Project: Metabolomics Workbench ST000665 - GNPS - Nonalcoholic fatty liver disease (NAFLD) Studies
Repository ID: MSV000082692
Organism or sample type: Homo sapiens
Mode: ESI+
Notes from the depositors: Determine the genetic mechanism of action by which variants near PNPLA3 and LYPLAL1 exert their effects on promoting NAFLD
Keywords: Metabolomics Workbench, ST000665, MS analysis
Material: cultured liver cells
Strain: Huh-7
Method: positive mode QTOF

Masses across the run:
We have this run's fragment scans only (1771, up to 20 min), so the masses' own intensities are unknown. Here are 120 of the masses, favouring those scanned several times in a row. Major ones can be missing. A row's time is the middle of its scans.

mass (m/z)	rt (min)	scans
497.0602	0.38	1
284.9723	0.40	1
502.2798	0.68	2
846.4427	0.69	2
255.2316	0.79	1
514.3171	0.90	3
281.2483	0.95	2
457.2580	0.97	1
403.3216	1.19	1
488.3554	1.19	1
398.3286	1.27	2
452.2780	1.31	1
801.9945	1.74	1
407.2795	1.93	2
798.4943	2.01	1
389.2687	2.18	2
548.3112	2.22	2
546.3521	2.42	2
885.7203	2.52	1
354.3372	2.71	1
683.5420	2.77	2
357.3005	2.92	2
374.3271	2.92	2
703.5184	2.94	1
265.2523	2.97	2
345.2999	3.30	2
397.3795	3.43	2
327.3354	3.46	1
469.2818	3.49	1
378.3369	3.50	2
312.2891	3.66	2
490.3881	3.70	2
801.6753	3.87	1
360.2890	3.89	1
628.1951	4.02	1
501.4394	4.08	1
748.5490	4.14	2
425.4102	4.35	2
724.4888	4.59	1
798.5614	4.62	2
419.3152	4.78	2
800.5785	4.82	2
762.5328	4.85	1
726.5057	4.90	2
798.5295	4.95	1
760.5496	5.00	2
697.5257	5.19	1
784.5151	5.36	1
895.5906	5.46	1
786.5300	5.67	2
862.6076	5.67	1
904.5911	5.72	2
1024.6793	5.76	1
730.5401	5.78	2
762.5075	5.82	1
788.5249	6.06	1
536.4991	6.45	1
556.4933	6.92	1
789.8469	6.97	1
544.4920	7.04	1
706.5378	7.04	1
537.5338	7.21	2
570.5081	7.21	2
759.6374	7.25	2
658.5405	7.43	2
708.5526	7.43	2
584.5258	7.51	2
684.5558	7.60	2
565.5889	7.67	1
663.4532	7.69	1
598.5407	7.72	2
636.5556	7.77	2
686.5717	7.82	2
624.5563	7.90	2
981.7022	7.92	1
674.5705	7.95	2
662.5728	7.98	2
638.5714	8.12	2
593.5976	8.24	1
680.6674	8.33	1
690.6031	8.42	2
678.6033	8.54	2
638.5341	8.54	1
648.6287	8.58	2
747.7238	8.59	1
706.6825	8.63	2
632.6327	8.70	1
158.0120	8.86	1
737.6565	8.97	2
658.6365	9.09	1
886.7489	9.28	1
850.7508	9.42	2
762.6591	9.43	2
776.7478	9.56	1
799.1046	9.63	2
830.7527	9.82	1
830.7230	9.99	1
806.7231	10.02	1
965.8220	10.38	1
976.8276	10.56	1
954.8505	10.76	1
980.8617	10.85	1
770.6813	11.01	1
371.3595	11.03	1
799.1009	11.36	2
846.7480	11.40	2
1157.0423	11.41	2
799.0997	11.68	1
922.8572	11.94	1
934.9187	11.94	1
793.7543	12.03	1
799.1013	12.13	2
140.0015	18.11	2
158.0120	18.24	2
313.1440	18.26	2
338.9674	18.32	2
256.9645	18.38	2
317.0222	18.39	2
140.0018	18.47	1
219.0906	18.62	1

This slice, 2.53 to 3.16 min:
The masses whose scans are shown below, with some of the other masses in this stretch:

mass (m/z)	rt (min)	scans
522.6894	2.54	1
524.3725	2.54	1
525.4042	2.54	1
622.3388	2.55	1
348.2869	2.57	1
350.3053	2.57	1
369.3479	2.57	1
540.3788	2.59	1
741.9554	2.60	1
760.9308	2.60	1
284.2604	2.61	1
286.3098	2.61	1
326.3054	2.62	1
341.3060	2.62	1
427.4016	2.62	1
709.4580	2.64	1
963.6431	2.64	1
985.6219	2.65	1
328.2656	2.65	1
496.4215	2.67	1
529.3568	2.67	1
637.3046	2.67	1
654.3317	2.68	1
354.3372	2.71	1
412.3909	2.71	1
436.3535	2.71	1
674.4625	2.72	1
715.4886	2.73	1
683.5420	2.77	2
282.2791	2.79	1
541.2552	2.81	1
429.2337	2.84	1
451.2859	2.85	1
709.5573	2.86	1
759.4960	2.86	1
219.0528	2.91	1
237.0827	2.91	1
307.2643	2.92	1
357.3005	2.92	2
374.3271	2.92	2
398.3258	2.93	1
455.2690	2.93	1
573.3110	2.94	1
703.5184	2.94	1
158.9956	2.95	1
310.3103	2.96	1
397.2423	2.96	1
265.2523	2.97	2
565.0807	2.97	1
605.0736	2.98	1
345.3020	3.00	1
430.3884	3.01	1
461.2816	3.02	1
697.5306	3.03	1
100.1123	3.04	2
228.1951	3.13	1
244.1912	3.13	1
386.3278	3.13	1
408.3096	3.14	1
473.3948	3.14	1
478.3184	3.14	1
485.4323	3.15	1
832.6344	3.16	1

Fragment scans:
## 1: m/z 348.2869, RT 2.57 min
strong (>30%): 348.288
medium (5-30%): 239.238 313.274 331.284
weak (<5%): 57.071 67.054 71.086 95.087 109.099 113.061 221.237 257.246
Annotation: Likely the lipid NAE 18:1 (C20H39NO2, [M+Na]+). This ion alone may not settle the call. Confidence 0.83.
Peaks:
71.086 = C5H11+
239.238 = C16H31O+
348.288 = C20H39NNaO2+ (precursor)

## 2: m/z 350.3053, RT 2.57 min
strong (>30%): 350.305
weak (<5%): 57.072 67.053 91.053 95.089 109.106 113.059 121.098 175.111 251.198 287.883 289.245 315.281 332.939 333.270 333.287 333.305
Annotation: Tentative composition C22H40NO2+.

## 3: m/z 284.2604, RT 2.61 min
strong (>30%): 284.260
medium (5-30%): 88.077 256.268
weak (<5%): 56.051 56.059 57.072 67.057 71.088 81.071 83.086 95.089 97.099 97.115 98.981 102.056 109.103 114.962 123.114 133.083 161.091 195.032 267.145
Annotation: Tentative composition C17H34NO2+. A better scan would help confirm this.

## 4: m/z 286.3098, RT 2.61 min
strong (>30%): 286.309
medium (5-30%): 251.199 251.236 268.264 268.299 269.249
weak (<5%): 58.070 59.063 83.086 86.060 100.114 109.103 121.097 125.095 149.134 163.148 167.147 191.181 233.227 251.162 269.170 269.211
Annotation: A weak lead: SPB 18:0;O, C18H39NO, [M+H]+.

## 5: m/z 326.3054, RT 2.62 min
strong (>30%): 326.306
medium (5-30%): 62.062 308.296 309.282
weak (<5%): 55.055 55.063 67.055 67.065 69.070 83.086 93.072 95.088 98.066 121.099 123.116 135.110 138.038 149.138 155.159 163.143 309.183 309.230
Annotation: Appears at about the same time as scan 1, and the two masses fit one molecule, C20H39NO2, as [M+Na]+ there and [M+H]+ here. N-acylethanolamine; NAE 18:1; C20H39NO2; [M+H]+. The chain is known only by its carbons and double bonds.
Peaks:
55.055 = C4H7+
69.070 = C5H9+
83.086 = C6H11+
308.296 = C20H38NO+ loss of H2O
326.306 = C20H40NO2+ (precursor)

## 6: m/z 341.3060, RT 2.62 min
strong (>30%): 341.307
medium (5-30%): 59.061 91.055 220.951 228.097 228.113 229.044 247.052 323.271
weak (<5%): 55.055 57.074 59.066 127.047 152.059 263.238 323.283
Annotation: By mass alone: 91.055 C7H7+, 59.061 C2H7N2+. Possible markers: 91.055 (benzyl or tropylium).

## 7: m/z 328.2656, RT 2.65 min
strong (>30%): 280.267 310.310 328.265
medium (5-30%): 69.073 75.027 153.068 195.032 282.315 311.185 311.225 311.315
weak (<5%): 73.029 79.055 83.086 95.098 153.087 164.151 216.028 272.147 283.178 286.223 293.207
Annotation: By mass alone: 83.086 C6H11+, 73.029 C3H5O2+.

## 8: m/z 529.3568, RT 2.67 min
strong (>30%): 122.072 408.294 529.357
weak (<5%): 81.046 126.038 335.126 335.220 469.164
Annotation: C30H49N4O2S+; most likely C30H49N4O2S as [M]+. No structure assigned. Confidence 0.88.
Candidates for C30H49N4O2S [M]+, with the chance of each:
CCCCCCCCC=CCCCCCCCC(=O)OCCc1sc[n+](Cc2cnc(C)nc2N)c1C (in silico), p=0.14
something else, p=0.86
Peaks:
122.072 = C6H8N3+
126.038 = C6H8NS+
408.294 = C24H42NO2S+
529.357 = C30H49N4O2S+ (precursor)

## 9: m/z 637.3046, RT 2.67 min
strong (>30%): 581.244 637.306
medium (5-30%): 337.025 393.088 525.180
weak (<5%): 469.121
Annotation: Tentative composition C33H51O8P2+. This ion alone may not settle the call. Confidence 0.76.
Peaks:
393.088 = C15H23O8P2+
469.121 = C21H27O8P2+
525.180 = C25H35O8P2+
581.244 = C29H43O8P2+ loss of C4H8
637.306 = C33H51O8P2+ (precursor)

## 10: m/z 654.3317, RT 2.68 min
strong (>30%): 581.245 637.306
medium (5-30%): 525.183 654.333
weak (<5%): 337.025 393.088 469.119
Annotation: Tentatively CC(C)(C)c1ccc(OP2(=O)OCC3(CO2)COP(=O)(Oc2ccc(C(C)(C)C)cc2C(C)(C)C)OC3)c(C(C)(C)C)c1 (C33H50O8P2, [M+NH4]+). Confidence 0.63.
Candidates for C33H50O8P2 [M+NH4]+, with the chance of each:
CC(C)(C)c1ccc(OP2(=O)OCC3(CO2)COP(=O)(Oc2ccc(C(C)(C)C)cc2C(C)(C)C)OC3)c(C(C)(C)C)c1, p=0.63
something else, p=0.37
Peaks:
525.183 = C25H35O8P2+
581.245 = C29H43O8P2+ loss of C4H11N
637.306 = C33H51O8P2+ loss of NH3
654.333 = C33H54NO8P2+ (precursor)

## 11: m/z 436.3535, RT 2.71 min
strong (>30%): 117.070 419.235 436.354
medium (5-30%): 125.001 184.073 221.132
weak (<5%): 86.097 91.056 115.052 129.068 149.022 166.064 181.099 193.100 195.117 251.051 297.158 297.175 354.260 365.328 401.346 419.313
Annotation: By mass alone: 117.070 C9H9+, 86.097 C5H12N+.

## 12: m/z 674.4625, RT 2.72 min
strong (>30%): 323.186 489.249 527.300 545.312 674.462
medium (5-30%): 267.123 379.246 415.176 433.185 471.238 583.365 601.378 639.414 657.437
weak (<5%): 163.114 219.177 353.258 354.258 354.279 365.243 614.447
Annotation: [M+NH4]+ of C39H60O8, probably CC(C)(C)c1cc(CCC(=O)OCC(CO)(CO)COC(=O)CCc2cc(C(C)(C)C)c(O)c(C(C)(C)C)c2)cc(C(C)(C)C)c1O. Confidence 0.71.
Candidates for C39H60O8 [M+NH4]+, with the chance of each:
CC(C)(C)c1cc(CCC(=O)OCC(CO)(CO)COC(=O)CCc2cc(C(C)(C)C)c(O)c(C(C)(C)C)c2)cc(C(C)(C)C)c1O, p=0.71
something else, p=0.29
Peaks:
267.123 = C14H19O5+
323.186 = C18H27O5+
433.185 = C23H29O8+
489.249 = C27H37O8+
545.312 = C31H45O8+
601.378 = C35H53O8+ loss of C4H11N
657.437 = C39H61O8+ loss of NH3
674.462 = C39H64NO8+ (precursor)

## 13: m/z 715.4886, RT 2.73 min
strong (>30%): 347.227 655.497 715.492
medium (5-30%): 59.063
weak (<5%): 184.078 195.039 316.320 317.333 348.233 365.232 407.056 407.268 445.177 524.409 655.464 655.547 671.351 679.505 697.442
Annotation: The ion is C41H67N2O8+. This ion alone may not settle the call.

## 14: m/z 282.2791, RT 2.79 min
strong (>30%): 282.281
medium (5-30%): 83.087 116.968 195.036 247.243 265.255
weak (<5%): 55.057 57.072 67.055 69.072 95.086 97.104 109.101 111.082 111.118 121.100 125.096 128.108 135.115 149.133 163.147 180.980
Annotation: Tentative composition C18H36NO+. A better scan would help confirm this.

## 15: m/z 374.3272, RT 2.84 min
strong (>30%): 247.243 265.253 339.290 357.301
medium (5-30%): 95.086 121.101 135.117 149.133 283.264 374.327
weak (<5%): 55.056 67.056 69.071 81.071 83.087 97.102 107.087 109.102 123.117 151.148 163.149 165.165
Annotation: Lipid MG 18:1 (C21H40O4, [M+NH4]+); chains and positions are not fixed. Confidence 0.91.
Peaks:
81.071 = C6H9+
95.086 = C7H11+
121.101 = C9H13+
135.117 = C10H15+
149.133 = C11H17+
247.243 = C18H31+
265.253 = C18H33O+
283.264 = C18H35O2+ loss of C3H9NO2
339.290 = C21H39O3+ loss of H2O + NH3
357.301 = C21H41O4+ loss of NH3
374.327 = C21H44NO4+ (precursor)

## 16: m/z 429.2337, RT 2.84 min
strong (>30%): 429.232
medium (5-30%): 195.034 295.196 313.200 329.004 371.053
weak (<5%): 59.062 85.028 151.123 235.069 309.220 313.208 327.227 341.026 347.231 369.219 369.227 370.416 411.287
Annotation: By mass alone: 151.123 C9H15N2+, 85.028 C4H5O2+.

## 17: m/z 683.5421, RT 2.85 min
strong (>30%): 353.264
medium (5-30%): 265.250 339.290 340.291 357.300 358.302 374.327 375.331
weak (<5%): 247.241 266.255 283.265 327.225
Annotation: Tentative composition C38H76NaO8+. A better scan would help confirm this.

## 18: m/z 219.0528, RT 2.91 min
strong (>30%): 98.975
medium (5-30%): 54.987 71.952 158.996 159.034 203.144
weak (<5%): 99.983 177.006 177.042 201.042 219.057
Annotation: Reads as metal adduct ion. Confidence 0.60.

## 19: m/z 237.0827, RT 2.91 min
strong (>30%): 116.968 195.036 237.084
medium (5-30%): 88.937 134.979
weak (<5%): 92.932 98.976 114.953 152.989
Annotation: Reads as inorganic or metal-containing ion. Confidence 0.93.

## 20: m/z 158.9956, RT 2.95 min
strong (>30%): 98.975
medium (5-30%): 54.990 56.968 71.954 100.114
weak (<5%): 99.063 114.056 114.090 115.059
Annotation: Reads as inorganic or metal-containing ion. Confidence 0.80.

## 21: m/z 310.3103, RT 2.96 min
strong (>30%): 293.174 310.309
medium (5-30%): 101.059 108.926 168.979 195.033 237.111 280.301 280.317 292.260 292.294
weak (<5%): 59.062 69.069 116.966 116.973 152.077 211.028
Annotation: Neutral losses: CH2O to 280.301. By mass alone: 69.069 C5H9+.

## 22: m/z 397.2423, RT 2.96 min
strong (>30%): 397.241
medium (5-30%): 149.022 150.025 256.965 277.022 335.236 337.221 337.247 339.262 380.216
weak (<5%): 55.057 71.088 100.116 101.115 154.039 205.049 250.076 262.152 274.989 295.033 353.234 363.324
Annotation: Neutral losses: NH3 to 380.216, C2H4O2 to 337.221.

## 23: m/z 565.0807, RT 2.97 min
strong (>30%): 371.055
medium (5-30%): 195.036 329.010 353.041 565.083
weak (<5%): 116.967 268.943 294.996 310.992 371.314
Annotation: Tentative formulas, best first: C16H27N2O16P2+, score 0.15.

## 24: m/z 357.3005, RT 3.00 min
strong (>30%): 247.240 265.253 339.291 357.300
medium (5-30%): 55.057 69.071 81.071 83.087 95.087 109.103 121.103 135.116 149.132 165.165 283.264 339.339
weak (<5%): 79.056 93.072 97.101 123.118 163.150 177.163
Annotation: Appears at about the same time as scan 15, and together they fit one molecule, C21H40O4, as [M+NH4]+ there and [M+H]+ here. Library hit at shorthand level: MG 18:1 | C21H40O4 | [M+H]+.
Peaks:
95.087 = C7H11+
97.101 = C7H13+
123.118 = C9H15+
135.116 = C10H15+
149.132 = C11H17+
165.165 = C12H21+
177.163 = C13H21+
265.253 = C18H33O+ loss of C3H8O3
283.264 = C18H35O2+ loss of C3H6O2
339.291 = C21H39O3+ loss of H2O
357.300 = C21H41O4+ (precursor)

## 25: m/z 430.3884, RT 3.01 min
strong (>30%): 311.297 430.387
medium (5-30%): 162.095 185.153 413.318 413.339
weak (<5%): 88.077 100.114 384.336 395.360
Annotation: Tentative formulas, best first: C25H52NO4+, score 0.65. If C25H52NO4+: peaks explained: 311.297 C20H39O2+, 185.153 C11H21O2+.

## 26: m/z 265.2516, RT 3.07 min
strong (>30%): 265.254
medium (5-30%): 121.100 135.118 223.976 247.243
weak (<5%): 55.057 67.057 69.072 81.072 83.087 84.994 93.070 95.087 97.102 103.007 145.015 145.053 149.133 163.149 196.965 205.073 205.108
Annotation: The ion is C18H33O+. May be an in-source fragment.

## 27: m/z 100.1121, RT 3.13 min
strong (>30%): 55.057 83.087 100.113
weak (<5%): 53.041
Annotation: Tentative composition C6H14N+. A better scan would help confirm this.

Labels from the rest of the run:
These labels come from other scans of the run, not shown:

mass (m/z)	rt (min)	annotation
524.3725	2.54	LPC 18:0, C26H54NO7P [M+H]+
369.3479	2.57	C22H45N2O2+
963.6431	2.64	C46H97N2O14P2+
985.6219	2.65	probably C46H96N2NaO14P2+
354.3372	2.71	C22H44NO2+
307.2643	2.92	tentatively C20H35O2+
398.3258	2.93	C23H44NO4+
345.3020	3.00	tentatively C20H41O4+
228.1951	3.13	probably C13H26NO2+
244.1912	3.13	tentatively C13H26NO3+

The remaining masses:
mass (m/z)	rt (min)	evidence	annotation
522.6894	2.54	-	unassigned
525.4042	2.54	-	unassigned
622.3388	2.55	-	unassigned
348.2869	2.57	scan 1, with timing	probably [M+Na]+ of the molecule that gives 326.3054 (NAE 18:1)
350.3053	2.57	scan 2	tentatively C22H40NO2+
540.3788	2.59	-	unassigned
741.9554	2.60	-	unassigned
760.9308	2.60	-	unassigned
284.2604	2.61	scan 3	tentatively C17H34NO2+
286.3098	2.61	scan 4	tentatively SPB 18:0;O, C18H39NO [M+H]+
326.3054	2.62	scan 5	NAE 18:1, C20H39NO2 [M+H]+
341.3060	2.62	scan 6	unassigned
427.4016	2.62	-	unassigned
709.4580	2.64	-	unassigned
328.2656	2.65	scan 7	unassigned
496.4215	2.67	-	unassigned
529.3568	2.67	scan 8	probably C30H49N4O2S [M]+
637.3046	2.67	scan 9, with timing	probably [M+H]+ of the molecule that gives 654.3317 (C33H50O8P2), usually a lab contaminant
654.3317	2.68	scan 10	tentatively CC(C)(C)c1ccc(OP2(=O)OCC3(CO2)COP(=O)(Oc2ccc(C(C)(C)C)cc2C(C)(C)C)OC3)c(C(C)(C)C)c1, C33H50O8P2 [M+NH4]+, usually a lab contaminant
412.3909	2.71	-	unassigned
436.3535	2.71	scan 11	unassigned
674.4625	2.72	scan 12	likely CC(C)(C)c1cc(CCC(=O)OCC(CO)(CO)COC(=O)CCc2cc(C(C)(C)C)c(O)c(C(C)(C)C)c2)cc(C(C)(C)C)c1O, C39H60O8 [M+NH4]+, usually a lab contaminant
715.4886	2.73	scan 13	probably C41H67N2O8+
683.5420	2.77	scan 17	tentatively C38H76NaO8+
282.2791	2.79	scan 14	tentatively C18H36NO+
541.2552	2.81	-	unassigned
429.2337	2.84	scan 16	unassigned
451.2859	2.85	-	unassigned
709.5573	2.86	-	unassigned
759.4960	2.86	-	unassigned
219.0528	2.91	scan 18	probably a metal adduct ion
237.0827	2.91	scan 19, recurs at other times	probably an inorganic or metal-containing ion (perhaps background, or a peak's tail)
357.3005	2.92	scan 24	putatively MG 18:1, C21H40O4 [M+H]+
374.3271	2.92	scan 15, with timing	probably [M+NH4]+ of the molecule that gives 357.3005 (putatively MG 18:1)
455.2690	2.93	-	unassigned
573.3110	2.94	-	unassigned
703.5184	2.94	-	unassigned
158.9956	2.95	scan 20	probably an inorganic or metal-containing ion
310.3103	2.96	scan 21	unassigned
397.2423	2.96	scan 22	unassigned
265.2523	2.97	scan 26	probably C18H33O+
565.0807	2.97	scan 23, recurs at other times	unassigned (perhaps background, or a peak's tail)
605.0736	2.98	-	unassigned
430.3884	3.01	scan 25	unassigned
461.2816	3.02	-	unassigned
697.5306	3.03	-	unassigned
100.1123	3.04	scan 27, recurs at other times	tentatively C6H14N+ (perhaps background, or a peak's tail)
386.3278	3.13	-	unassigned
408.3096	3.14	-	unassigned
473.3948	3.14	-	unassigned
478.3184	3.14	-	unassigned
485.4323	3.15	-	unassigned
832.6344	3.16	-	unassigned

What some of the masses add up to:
- At 2.62 min, 2 masses probably come from one molecule, NAE 18:1 (C20H39NO2): 326.3054 [M+H]+ and 348.2869 [M+Na]+.
- At 2.68 min, 2 masses probably come from one molecule, tentatively CC(C)(C)c1ccc(OP2(=O)OCC3(CO2)COP(=O)(Oc2ccc(C(C)(C)C)cc2C(C)(C)C)OC3)c(C(C)(C)C)c1 (C33H50O8P2), usually a lab contaminant: 654.3317 [M+NH4]+ and 637.3046 [M+H]+.
- At 2.92 min, 2 masses probably come from one molecule, putatively MG 18:1 (C21H40O4): 357.3005 [M+H]+ and 374.3271 [M+NH4]+.